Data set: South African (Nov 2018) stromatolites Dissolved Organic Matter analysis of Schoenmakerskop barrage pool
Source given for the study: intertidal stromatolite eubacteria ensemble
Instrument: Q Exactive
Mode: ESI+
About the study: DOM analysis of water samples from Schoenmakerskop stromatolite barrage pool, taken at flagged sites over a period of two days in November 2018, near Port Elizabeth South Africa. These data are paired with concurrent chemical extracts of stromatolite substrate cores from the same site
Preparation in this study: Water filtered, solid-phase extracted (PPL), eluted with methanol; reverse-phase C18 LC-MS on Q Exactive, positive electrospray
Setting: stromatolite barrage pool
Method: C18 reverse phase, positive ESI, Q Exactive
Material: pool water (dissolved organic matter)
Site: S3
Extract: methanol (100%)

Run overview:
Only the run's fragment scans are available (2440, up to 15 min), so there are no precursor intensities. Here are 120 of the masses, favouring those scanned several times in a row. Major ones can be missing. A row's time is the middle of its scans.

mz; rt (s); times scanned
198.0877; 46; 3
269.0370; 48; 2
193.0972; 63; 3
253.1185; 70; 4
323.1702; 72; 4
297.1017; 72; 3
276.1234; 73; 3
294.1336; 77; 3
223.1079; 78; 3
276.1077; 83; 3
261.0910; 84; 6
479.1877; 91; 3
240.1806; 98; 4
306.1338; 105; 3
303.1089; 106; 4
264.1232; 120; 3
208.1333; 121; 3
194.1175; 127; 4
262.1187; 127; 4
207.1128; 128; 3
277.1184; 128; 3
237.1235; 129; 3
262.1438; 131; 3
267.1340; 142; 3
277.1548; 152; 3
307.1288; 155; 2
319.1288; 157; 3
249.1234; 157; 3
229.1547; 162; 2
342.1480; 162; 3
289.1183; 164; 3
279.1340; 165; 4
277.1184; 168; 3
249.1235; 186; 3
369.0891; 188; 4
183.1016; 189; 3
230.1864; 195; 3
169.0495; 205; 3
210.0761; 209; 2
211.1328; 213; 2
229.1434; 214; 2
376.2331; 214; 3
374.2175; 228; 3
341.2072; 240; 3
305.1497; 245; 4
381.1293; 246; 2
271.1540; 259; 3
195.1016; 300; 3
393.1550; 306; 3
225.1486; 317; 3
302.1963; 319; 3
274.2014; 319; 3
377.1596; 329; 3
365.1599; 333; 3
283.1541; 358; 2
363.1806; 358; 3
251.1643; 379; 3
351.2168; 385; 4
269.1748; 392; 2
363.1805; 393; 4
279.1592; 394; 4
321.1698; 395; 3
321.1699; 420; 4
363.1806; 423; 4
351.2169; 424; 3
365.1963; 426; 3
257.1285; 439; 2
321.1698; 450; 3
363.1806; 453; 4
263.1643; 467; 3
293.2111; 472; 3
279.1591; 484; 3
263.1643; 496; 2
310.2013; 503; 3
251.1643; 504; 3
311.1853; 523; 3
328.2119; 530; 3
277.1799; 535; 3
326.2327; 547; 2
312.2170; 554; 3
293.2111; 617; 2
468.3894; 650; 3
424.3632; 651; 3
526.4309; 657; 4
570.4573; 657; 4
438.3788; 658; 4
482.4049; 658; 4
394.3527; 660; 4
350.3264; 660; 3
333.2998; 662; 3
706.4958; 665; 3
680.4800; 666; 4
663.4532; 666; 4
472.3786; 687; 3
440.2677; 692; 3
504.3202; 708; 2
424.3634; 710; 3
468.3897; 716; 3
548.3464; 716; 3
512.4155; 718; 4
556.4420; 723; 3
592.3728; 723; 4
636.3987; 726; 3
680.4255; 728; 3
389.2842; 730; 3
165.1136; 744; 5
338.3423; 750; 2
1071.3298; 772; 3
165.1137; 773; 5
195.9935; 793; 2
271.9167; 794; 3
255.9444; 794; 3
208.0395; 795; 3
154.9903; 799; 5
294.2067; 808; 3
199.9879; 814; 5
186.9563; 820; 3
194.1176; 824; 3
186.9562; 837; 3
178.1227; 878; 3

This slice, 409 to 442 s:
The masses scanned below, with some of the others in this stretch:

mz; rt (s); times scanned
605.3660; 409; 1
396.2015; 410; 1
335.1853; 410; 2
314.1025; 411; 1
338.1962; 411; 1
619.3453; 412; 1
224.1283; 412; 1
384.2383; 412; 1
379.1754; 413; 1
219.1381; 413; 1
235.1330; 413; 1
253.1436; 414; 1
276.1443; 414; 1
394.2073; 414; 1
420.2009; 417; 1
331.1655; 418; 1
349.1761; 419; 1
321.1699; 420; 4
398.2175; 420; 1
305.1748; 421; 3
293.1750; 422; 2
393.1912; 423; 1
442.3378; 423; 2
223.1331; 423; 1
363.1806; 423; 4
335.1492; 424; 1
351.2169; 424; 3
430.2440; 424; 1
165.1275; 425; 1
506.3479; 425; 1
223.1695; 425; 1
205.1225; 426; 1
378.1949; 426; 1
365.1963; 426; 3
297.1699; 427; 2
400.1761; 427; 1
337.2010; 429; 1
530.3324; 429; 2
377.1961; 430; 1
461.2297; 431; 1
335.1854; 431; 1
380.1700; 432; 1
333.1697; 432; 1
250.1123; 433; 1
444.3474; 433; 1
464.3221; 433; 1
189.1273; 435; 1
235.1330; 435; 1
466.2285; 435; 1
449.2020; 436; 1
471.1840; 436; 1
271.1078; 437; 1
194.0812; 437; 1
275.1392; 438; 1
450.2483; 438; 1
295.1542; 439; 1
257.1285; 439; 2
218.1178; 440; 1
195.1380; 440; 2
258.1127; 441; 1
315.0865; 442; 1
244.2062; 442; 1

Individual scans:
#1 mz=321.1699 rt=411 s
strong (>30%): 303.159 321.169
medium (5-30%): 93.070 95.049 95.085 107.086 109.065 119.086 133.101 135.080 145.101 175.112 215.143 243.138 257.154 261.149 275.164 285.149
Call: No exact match. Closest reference: artemisinin, CC1CCC2C(C)C(=O)OC3OC4(C)CCC1C32OO4 ([M+H-H2O]+ 265.1434), shifted by +56.0262 (+C3H4O). Ion formula C18H25O5+. The scaffold is a hypothesis.
Annotated peaks:
93.070 C7H9+
95.049 C6H7O+
95.085 C7H11+
107.086 C8H11+
109.065 C7H9O+
119.086 C9H11+
133.101 C10H13+
135.080 C9H11O+
145.101 C11H13+
175.112 C12H15O+
215.143 C15H19O+
243.138 C16H19O2+ loss of C2H6O3
257.154 C17H21O2+ loss of CH2O2 + H2O
261.149 C16H21O3+ loss of C2H4O2
275.164 C17H23O3+ loss of CH2O2
285.149 C18H21O3+ loss of 2 H2O
303.159 C18H23O4+ loss of H2O
321.169 C18H25O5+ precursor

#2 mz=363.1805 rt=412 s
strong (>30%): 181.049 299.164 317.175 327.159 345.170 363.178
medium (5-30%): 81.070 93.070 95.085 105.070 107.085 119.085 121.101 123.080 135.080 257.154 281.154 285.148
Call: Likely formula C20H26O6 ([M+H]+, ion C20H27O6+).
Annotated peaks:
81.070 C6H9+
93.070 C7H9+
95.085 C7H11+
105.070 C8H9+
107.085 C8H11+
119.085 C9H11+
123.080 C8H11O+
135.080 C9H11O+
181.049 C9H9O4+
257.154 C17H21O2+
281.154 C19H21O2+
285.148 C18H21O3+ loss of C2H6O3
299.164 C19H23O3+ loss of CH2O2 + H2O
317.175 C19H25O4+ loss of CH2O2
327.159 C20H23O4+ loss of 2 H2O
345.170 C20H25O5+ loss of H2O
363.178 C20H27O6+ precursor

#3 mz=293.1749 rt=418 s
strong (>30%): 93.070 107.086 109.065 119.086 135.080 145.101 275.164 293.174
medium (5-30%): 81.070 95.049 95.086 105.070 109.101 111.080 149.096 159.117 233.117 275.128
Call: The ion is C17H25O4+.
Annotated peaks:
81.070 C6H9+
93.070 C7H9+
95.049 C6H7O+
95.086 C7H11+
105.070 C8H9+
107.086 C8H11+
109.065 C7H9O+
109.101 C8H13+
111.080 C7H11O+
119.086 C9H11+
135.080 C9H11O+
145.101 C11H13+
149.096 C10H13O+
159.117 C12H15+
233.117 C14H17O3+ loss of C3H8O
275.164 C17H23O3+ loss of H2O
293.174 C17H25O4+ precursor

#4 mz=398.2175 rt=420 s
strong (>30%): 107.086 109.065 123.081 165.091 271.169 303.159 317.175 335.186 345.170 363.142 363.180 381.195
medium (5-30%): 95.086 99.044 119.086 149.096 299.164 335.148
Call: Likely formula C20H28O7 ([M+NH4]+, ion C20H32NO7+).
Annotated peaks:
95.086 C7H11+
99.044 C5H7O2+
107.086 C8H11+
109.065 C7H9O+
119.086 C9H11+
123.081 C8H11O+
149.096 C10H13O+
165.091 C10H13O2+
271.169 C18H23O2+
299.164 C19H23O3+
303.159 C18H23O4+
317.175 C19H25O4+
335.148 C18H23O6+
335.186 C19H27O5+ loss of CH5NO2
345.170 C20H25O5+ loss of 2 H2O + NH3
363.180 C20H27O6+ loss of H2O + NH3

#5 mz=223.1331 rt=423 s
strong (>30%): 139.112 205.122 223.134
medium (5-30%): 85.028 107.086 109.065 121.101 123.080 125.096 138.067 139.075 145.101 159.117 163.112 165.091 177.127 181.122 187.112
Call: The ion is C13H19O3+.
Annotated peaks:
85.028 C4H5O2+
107.086 C8H11+
109.065 C7H9O+
123.080 C8H11O+
125.096 C8H13O+ loss of C5H6O2
138.067 C8H10O2+•
139.075 C8H11O2+ loss of C5H8O
139.112 C9H15O+ loss of C4H4O2
145.101 C11H13+ loss of C2H6O3
159.117 C12H15+ loss of CH2O2 + H2O
163.112 C11H15O+ loss of C2H4O2
165.091 C10H13O2+ loss of C3H6O
177.127 C12H17O+ loss of CH2O2
181.122 C11H17O2+ loss of C2H2O
187.112 C13H15O+ loss of 2 H2O
205.122 C13H17O2+ loss of H2O
223.134 C13H19O3+ precursor

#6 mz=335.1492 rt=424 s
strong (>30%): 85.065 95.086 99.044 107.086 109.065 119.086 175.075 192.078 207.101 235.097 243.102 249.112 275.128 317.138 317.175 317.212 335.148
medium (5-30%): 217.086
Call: Tentative composition C18H23O6+.
Annotated peaks:
85.065 C5H9O+
95.086 C7H11+
99.044 C5H7O2+
107.086 C8H11+
109.065 C7H9O+
119.086 C9H11+
175.075 C11H11O2+
192.078 C11H12O3+•
207.101 C12H15O3+
217.086 C13H13O3+
235.097 C13H15O4+
243.102 C15H15O3+ loss of C3H8O3
249.112 C14H17O4+ loss of C4H6O2
275.128 C16H19O4+ loss of C2H4O2
317.138 C18H21O5+ loss of H2O
335.148 C18H23O6+ precursor

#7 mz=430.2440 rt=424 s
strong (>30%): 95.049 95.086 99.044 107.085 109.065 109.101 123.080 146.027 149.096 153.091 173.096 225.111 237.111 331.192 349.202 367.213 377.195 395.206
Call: Likely formula C21H32O8 ([M+NH4]+, ion C21H36NO8+).
Annotated peaks:
95.049 C6H7O+
95.086 C7H11+
99.044 C5H7O2+
107.085 C8H11+
109.065 C7H9O+
109.101 C8H13+
123.080 C8H11O+
149.096 C10H13O+
153.091 C9H13O2+
173.096 C12H13O+
237.111 C13H17O4+
349.202 C20H29O5+
377.195 C21H29O6+ loss of 2 H2O + NH3
395.206 C21H31O7+ loss of H2O + NH3

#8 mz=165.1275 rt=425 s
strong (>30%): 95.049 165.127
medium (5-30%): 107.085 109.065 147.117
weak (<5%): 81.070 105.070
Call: The ion is C11H17O+.
Annotated peaks:
81.070 C6H9+ loss of C5H8O
95.049 C6H7O+ loss of C5H10
105.070 C8H9+ loss of C3H8O
107.085 C8H11+ loss of C3H6O
109.065 C7H9O+ loss of C4H8
147.117 C11H15+ loss of H2O
165.127 C11H17O+ precursor

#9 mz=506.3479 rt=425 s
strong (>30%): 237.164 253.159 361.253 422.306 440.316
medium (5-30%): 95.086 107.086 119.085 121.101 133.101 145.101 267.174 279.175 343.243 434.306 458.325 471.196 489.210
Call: The ion is C29H48NO6+.
Annotated peaks:
95.086 C7H11+
107.086 C8H11+
119.085 C9H11+
133.101 C10H13+
145.101 C11H13+
237.164 C18H21+
253.159 C18H21O+
267.174 C19H23O+
343.243 C26H31+
361.253 C26H33O+
422.306 C28H40NO2+
434.306 C29H40NO2+
440.316 C28H42NO3+
458.325 C28H44NO4+ loss of CH4O2

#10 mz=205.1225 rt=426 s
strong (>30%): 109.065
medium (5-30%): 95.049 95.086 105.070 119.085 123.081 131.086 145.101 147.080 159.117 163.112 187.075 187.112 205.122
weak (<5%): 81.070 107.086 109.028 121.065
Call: The ion is C13H17O2+.
Annotated peaks:
81.070 C6H9+
95.049 C6H7O+
95.086 C7H11+
105.070 C8H9+
107.086 C8H11+ loss of C5H6O2
109.028 C6H5O2+ loss of C7H12
109.065 C7H9O+ loss of C6H8O
119.085 C9H11+ loss of C4H6O2
121.065 C8H9O+ loss of C5H8O
123.081 C8H11O+ loss of C5H6O
131.086 C10H11+ loss of C3H6O2
145.101 C11H13+ loss of C2H4O2
147.080 C10H11O+ loss of C3H6O
159.117 C12H15+ loss of CH2O2
163.112 C11H15O+ loss of C2H2O
187.112 C13H15O+ loss of H2O
205.122 C13H17O2+ precursor

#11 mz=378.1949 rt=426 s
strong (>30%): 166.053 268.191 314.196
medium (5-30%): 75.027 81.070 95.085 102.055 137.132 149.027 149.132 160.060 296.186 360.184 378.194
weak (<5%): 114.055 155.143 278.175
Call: Likely formula C17H31NO6S ([M+H]+, ion C17H32NO6S+). Likely class: Carboxylic acids and derivatives.
Annotated peaks:
75.027 C3H7S+
81.070 C6H9+
95.085 C7H11+
102.055 C4H8NO2+
114.055 C5H8NO2+
137.132 C10H17+
149.027 C5H9O3S+
149.132 C11H17+
155.143 C10H19O+
160.060 C6H10NO4+
166.053 C5H12NO3S+
268.191 C15H26NO3+
278.175 C16H24NO3+
296.186 C16H26NO4+
314.196 C16H28NO5+ loss of CH4OS
360.184 C17H30NO5S+ loss of H2O
378.194 C17H32NO6S+ precursor

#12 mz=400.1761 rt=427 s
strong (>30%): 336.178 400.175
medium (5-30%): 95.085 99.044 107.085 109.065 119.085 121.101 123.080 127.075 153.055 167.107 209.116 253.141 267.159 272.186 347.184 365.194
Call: Appears at about the same time as scan 11, and together they fit one molecule, C17H31NO6S, as [M+H]+ there and [M+Na]+ here. So this ion is probably C17H31NNaO6S+.
Annotated peaks:
95.085 C7H11+
99.044 C5H7O2+
107.085 C8H11+
109.065 C7H9O+
119.085 C9H11+
123.080 C8H11O+
127.075 C7H11O2+
153.055 C8H9O3+
167.107 C10H15O2+
209.116 C12H17O3+
253.141 C12H22NaO4+
267.159 C15H23O4+
272.186 C14H26NO4+
336.178 C16H27NNaO5+ loss of CH4OS
400.175 C17H31NNaO6S+ precursor

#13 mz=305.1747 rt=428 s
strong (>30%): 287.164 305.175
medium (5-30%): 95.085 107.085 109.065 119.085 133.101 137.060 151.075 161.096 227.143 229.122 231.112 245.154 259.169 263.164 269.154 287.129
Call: The ion is C18H25O4+.
Annotated peaks:
95.085 C7H11+
107.085 C8H11+
109.065 C7H9O+
119.085 C9H11+
133.101 C10H13+
137.060 C8H9O2+
151.075 C9H11O2+
161.096 C11H13O+
227.143 C16H19O+ loss of C2H6O3
229.122 C15H17O2+ loss of C3H8O2
245.154 C16H21O2+ loss of C2H4O2
259.169 C17H23O2+ loss of CH2O2
263.164 C16H23O3+ loss of C2H2O
269.154 C18H21O2+ loss of 2 H2O
287.164 C18H23O3+ loss of H2O
305.175 C18H25O4+ precursor

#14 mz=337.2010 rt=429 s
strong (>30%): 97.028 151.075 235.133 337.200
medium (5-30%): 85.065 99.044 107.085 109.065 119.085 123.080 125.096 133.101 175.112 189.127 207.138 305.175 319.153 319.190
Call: The ion is C19H29O5+.
Annotated peaks:
85.065 C5H9O+
97.028 C5H5O2+
99.044 C5H7O2+
107.085 C8H11+
109.065 C7H9O+
119.085 C9H11+
123.080 C8H11O+
125.096 C8H13O+
133.101 C10H13+
151.075 C9H11O2+
175.112 C12H15O+
189.127 C13H17O+
207.138 C13H19O2+
235.133 C14H19O3+
305.175 C18H25O4+ loss of CH4O
319.190 C19H27O4+ loss of H2O
337.200 C19H29O5+ precursor

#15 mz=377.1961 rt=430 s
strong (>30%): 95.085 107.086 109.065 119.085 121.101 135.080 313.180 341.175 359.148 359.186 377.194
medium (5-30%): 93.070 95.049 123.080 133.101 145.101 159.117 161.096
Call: Likely formula C21H28O6 ([M+H]+, ion C21H29O6+).
Annotated peaks:
93.070 C7H9+
95.049 C6H7O+
95.085 C7H11+
107.086 C8H11+
109.065 C7H9O+
119.085 C9H11+
123.080 C8H11O+
133.101 C10H13+
135.080 C9H11O+
145.101 C11H13+
159.117 C12H15+
161.096 C11H13O+
313.180 C20H25O3+ loss of CH2O2 + H2O
341.175 C21H25O4+ loss of 2 H2O
359.186 C21H27O5+ loss of H2O
377.194 C21H29O6+ precursor

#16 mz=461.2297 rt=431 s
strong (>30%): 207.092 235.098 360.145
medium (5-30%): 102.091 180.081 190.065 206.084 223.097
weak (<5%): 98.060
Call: Likely formula C25H28N6O3 ([M+H]+, ion C25H29N6O3+). Likely class: Benzene and substituted derivatives.
Annotated peaks:
98.060 C5H8NO+
102.091 C5H12NO+
180.081 C13H10N+
190.065 C14H8N+
207.092 C14H11N2+
223.097 C13H11N4+
235.098 C14H11N4+
360.145 C20H18N5O2+

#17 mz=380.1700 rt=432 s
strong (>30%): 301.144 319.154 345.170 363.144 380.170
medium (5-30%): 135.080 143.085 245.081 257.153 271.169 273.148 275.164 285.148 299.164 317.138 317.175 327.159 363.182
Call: Likely formula C19H22O7 ([M+NH4]+, ion C19H26NO7+).
Annotated peaks:
135.080 C9H11O+
143.085 C11H11+
245.081 C14H13O4+
257.153 C17H21O2+
271.169 C18H23O2+
273.148 C17H21O3+
275.164 C17H23O3+
285.148 C18H21O3+ loss of CH5NO4
301.144 C18H21O4+ loss of CH5NO3
317.138 C18H21O5+ loss of CH5NO2
319.154 C18H23O5+ loss of CH3NO2
363.144 C19H23O7+ loss of NH3
380.170 C19H26NO7+ precursor

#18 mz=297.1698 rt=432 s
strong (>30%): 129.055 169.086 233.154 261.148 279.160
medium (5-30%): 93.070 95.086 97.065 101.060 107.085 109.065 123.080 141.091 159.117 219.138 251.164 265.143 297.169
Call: The ion is C16H25O5+.
Annotated peaks:
93.070 C7H9+
95.086 C7H11+
97.065 C6H9O+
101.060 C5H9O2+
107.085 C8H11+
109.065 C7H9O+
123.080 C8H11O+
129.055 C6H9O3+
141.091 C8H13O2+
159.117 C12H15+
169.086 C9H13O3+
219.138 C14H19O2+ loss of C2H6O3
233.154 C15H21O2+ loss of CH2O2 + H2O
251.164 C15H23O3+ loss of CH2O2
261.148 C16H21O3+ loss of 2 H2O
265.143 C15H21O4+ loss of CH4O
279.160 C16H23O4+ loss of H2O
297.169 C16H25O5+ precursor

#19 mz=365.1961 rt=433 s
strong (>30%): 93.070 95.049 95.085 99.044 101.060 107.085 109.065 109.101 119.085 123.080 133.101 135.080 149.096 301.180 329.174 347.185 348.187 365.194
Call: The ion is C20H29O6+.
Annotated peaks:
93.070 C7H9+
95.049 C6H7O+
95.085 C7H11+
99.044 C5H7O2+
101.060 C5H9O2+
107.085 C8H11+
109.065 C7H9O+
109.101 C8H13+
119.085 C9H11+
123.080 C8H11O+
133.101 C10H13+
135.080 C9H11O+
149.096 C10H13O+
301.180 C19H25O3+ loss of CH2O2 + H2O
329.174 C20H25O4+ loss of 2 H2O
347.185 C20H27O5+ loss of H2O
365.194 C20H29O6+ precursor

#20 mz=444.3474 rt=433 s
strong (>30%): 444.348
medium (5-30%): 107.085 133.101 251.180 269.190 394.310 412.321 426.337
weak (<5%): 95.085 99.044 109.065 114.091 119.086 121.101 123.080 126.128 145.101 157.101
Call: The ion is C28H46NO3+.
Annotated peaks:
95.085 C7H11+
99.044 C5H7O2+
107.085 C8H11+
109.065 C7H9O+
114.091 C6H12NO+
119.086 C9H11+
123.080 C8H11O+
126.128 C8H16N+
133.101 C10H13+
145.101 C11H13+
157.101 C12H13+
269.190 C19H25O+
394.310 C27H40NO+
412.321 C27H42NO2+ loss of CH4O
426.337 C28H44NO2+ loss of H2O
444.348 C28H46NO3+ precursor

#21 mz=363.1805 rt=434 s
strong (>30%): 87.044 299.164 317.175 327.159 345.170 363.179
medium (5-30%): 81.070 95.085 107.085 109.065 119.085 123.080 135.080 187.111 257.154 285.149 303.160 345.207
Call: This mass peaks at the same time as that of scan 4, and the two masses fit one molecule, C20H28O7, as [M+NH4]+ there and [M+H-H2O]+ here. The ion is then C20H27O6+.
Annotated peaks:
81.070 C6H9+
87.044 C4H7O2+
95.085 C7H11+
107.085 C8H11+
109.065 C7H9O+
119.085 C9H11+
123.080 C8H11O+
135.080 C9H11O+
187.111 C13H15O+
257.154 C17H21O2+
285.149 C18H21O3+ loss of C2H6O3
299.164 C19H23O3+ loss of CH2O2 + H2O
303.160 C18H23O4+ loss of C2H4O2
317.175 C19H25O4+ loss of CH2O2
327.159 C20H23O4+ loss of 2 H2O
345.170 C20H25O5+ loss of H2O
363.179 C20H27O6+ precursor

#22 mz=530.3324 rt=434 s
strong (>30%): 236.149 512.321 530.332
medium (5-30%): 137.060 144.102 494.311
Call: Tentative composition C27H48NO9+.
Annotated peaks:
137.060 C8H9O2+
144.102 C7H14NO2+
236.149 C10H22NO5+
494.311 C27H44NO7+ loss of 2 H2O
512.321 C27H46NO8+ loss of H2O
530.332 C27H48NO9+ precursor

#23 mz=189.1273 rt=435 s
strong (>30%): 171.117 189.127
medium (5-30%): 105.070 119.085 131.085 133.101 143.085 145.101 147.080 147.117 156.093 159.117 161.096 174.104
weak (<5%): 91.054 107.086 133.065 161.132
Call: The ion is C13H17O+. Possibly formed in the source.
Annotated peaks:
91.054 C7H7+ loss of C6H10O
105.070 C8H9+ loss of C5H8O
107.086 C8H11+ loss of C5H6O
119.085 C9H11+ loss of C4H6O
131.085 C10H11+ loss of C3H6O
133.065 C9H9O+ loss of C4H8
133.101 C10H13+ loss of C3H4O
143.085 C11H11+ loss of C2H6O
145.101 C11H13+ loss of C2H4O
147.080 C10H11O+ loss of C3H6
147.117 C11H15+ loss of C2H2O
156.093 C12H12+•
159.117 C12H15+ loss of CH2O
161.096 C11H13O+ loss of C2H4
161.132 C12H17+ loss of CO
171.117 C13H15+ loss of H2O
174.104 C12H14O+•
189.127 C13H17O+ precursor

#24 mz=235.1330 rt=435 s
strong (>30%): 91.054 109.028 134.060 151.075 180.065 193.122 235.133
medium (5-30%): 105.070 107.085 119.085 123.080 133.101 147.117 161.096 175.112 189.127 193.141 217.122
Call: The ion is C14H19O3+.
Annotated peaks:
91.054 C7H7+
105.070 C8H9+
107.085 C8H11+
109.028 C6H5O2+
119.085 C9H11+
123.080 C8H11O+
133.101 C10H13+
147.117 C11H15+ loss of C3H4O3
151.075 C9H11O2+ loss of C5H8O
161.096 C11H13O+ loss of C3H6O2
175.112 C12H15O+ loss of C2H4O2
189.127 C13H17O+ loss of CH2O2
193.122 C12H17O2+ loss of C2H2O
217.122 C14H17O2+ loss of H2O
235.133 C14H19O3+ precursor

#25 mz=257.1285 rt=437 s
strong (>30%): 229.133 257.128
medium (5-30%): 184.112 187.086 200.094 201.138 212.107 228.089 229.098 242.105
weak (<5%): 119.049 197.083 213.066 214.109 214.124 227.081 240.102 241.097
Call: The ion is C15H17N2O2+.
Annotated peaks:
119.049 C8H7O+
184.112 C13H14N+ loss of C2H3NO2
187.086 C11H11N2O+ loss of C4H6O
201.138 C13H17N2+ loss of C2O2
212.107 C14H14NO+ loss of CH3NO
213.066 C12H9N2O2+ loss of C3H8
227.081 C13H11N2O2+ loss of C2H6
228.089 C13H12N2O2+•
229.133 C14H17N2O+ loss of CO
240.102 C15H14NO2+ loss of NH3
241.097 C14H13N2O2+ loss of CH4
242.105 C14H14N2O2+•
257.128 C15H17N2O2+ precursor

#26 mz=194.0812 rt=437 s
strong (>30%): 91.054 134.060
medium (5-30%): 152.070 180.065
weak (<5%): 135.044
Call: Level 3: related to the [M+H]+ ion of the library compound, O=C(O)CCN1Cc2ccccc2C1=O, with -C (-12.0000 Da). Ion C10H12NO3+, neutral C10H11NO3. The link is tentative.
Annotated peaks:
91.054 C7H7+
134.060 C8H8NO+ loss of C2H4O2

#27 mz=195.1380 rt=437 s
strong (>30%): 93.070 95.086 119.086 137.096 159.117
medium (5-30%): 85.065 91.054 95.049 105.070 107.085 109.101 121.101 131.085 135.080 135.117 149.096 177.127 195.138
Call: The ion is C12H19O2+.
Annotated peaks:
85.065 C5H9O+
91.054 C7H7+
93.070 C7H9+
95.049 C6H7O+
95.086 C7H11+
105.070 C8H9+ loss of C4H10O2
107.085 C8H11+ loss of C4H8O2
109.101 C8H13+ loss of C4H6O2
119.086 C9H11+ loss of C3H8O2
131.085 C10H11+
135.080 C9H11O+ loss of C3H8O
135.117 C10H15+ loss of C2H4O2
137.096 C9H13O+ loss of C3H6O
149.096 C10H13O+ loss of C2H6O
159.117 C12H15+ loss of 2 H2O
177.127 C12H17O+ loss of H2O
195.138 C12H19O2+ precursor

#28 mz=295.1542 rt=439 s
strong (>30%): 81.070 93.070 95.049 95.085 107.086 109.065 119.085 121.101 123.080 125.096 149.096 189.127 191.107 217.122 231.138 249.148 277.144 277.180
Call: Likely formula C16H22O5 ([M+H]+, ion C16H23O5+).
Annotated peaks:
81.070 C6H9+
93.070 C7H9+
95.049 C6H7O+
95.085 C7H11+
107.086 C8H11+
109.065 C7H9O+
119.085 C9H11+
123.080 C8H11O+
125.096 C8H13O+
149.096 C10H13O+
189.127 C13H17O+
191.107 C12H15O2+
217.122 C14H17O2+ loss of C2H6O3
231.138 C15H19O2+ loss of CH2O2 + H2O
249.148 C15H21O3+ loss of CH2O2
277.144 C16H21O4+ loss of H2O
Possible structures for C16H22O5 [M+H]+ (probability):
CC1=C(C=O)OC2OC3(C)CCC4C(C)CCC1C24OO3, p=0.07
C=C1C(=O)OC2OC3(C)CCC4C(C)CCC1(C)C24OO3, p=0.05
CC1CCC2C(C)C(=O)OC3OC4(C)CCC1C32C(=O)O4, p=0.04
none of these, p=0.84

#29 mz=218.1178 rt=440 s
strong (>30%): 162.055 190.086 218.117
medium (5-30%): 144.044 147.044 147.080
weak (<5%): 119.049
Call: The ion is C13H16NO2+.
Annotated peaks:
119.049 C8H7O+ loss of C5H9NO
144.044 C9H6NO+ loss of C4H10O
147.044 C9H7O2+ loss of C4H9N
147.080 C10H11O+ loss of C3H5NO
162.055 C9H8NO2+ loss of C4H8
190.086 C11H12NO2+ loss of C2H4
218.117 C13H16NO2+ precursor

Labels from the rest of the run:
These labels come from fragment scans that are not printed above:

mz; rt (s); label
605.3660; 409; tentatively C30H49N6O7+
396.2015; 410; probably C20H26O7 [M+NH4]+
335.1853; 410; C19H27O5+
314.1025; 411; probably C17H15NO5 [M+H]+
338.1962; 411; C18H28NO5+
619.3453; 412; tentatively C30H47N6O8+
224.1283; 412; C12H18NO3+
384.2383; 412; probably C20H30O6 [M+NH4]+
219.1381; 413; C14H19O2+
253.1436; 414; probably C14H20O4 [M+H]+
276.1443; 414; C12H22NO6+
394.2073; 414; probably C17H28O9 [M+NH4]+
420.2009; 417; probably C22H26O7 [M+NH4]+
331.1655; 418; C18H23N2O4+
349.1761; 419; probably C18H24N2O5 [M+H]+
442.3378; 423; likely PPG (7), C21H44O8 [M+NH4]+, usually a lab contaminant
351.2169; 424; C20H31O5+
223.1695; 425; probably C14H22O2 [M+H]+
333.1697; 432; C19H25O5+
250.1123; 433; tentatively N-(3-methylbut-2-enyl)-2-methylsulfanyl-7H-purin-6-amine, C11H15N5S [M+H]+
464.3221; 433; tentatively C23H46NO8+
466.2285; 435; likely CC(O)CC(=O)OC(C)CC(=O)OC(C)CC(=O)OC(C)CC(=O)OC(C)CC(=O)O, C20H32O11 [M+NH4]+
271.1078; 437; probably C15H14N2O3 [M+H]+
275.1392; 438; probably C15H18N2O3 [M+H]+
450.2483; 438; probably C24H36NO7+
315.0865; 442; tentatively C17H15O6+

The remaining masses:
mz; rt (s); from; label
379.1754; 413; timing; probably [M+H]+ of the molecule that gives 396.2015 (C20H26O7)
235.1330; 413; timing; probably [M+H-H2O]+ of the molecule that gives 253.1436 (C14H20O4)
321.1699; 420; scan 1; C18H25O5+
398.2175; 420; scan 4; probably C20H28O7 [M+NH4]+
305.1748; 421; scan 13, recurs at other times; C18H25O4+ (perhaps background, or a peak's tail)
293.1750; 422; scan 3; C17H25O4+
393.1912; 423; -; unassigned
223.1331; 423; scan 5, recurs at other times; C13H19O3+ (perhaps background, or a peak's tail)
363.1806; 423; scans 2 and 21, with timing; probably [M+H-H2O]+ of the molecule that gives 398.2175 (C20H28O7)
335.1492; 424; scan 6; tentatively C18H23O6+
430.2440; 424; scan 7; probably C21H32O8 [M+NH4]+
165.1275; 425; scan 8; C11H17O+
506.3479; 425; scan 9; C29H48NO6+
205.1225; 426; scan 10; C13H17O2+
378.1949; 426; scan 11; probably C17H31NO6S [M+H]+
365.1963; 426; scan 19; C20H29O6+
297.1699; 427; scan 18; C16H25O5+
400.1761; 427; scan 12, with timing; probably [M+Na]+ of the molecule that gives 378.1949 (C17H31NO6S)
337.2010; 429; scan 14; C19H29O5+
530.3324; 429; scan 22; tentatively C27H48NO9+
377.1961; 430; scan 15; probably C21H28O6 [M+H]+
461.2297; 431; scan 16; probably C25H28N6O3 [M+H]+
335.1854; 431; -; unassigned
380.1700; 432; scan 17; probably C19H22O7 [M+NH4]+
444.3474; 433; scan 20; C28H46NO3+
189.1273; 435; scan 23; C13H17O+
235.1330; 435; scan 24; C14H19O3+
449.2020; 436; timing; probably [M+H]+ of the molecule that gives 466.2285 (C20H32O11)
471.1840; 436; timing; probably [M+Na]+ of the molecule that gives 466.2285 (C20H32O11)
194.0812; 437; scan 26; probably C10H11NO3 [M+H]+
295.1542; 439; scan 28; probably C16H22O5 [M+H]+
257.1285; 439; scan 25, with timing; probably [M+H-H2O]+ of the molecule that gives 275.1392 (C15H18N2O3)
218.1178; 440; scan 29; C13H16NO2+
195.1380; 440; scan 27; C12H19O2+
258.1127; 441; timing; probably [M+H-NH3]+ of the molecule that gives 275.1392 (C15H18N2O3)
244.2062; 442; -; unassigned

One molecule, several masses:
- At 410 s, 2 masses probably come from one molecule, C20H26O7: 396.2015 [M+NH4]+ and 379.1754 [M+H]+.
- At 414 s, 2 masses probably come from one molecule, C14H20O4: 253.1436 [M+H]+ and 235.1330 [M+H-H2O]+.
- At 420 s, 2 masses probably come from one molecule, C20H28O7: 398.2175 [M+NH4]+ and 363.1806 [M+H-H2O]+.
- At 426 s, 2 masses probably come from one molecule, C17H31NO6S: 378.1949 [M+H]+ and 400.1761 [M+Na]+.
- At 435 s, 3 masses probably come from one molecule, likely CC(O)CC(=O)OC(C)CC(=O)OC(C)CC(=O)OC(C)CC(=O)OC(C)CC(=O)O (C20H32O11): 466.2285 [M+NH4]+, 449.2020 [M+H]+ and 471.1840 [M+Na]+.
- At 438 s, 3 masses probably come from one molecule, C15H18N2O3: 275.1392 [M+H]+, 257.1285 [M+H-H2O]+ and 258.1127 [M+H-NH3]+.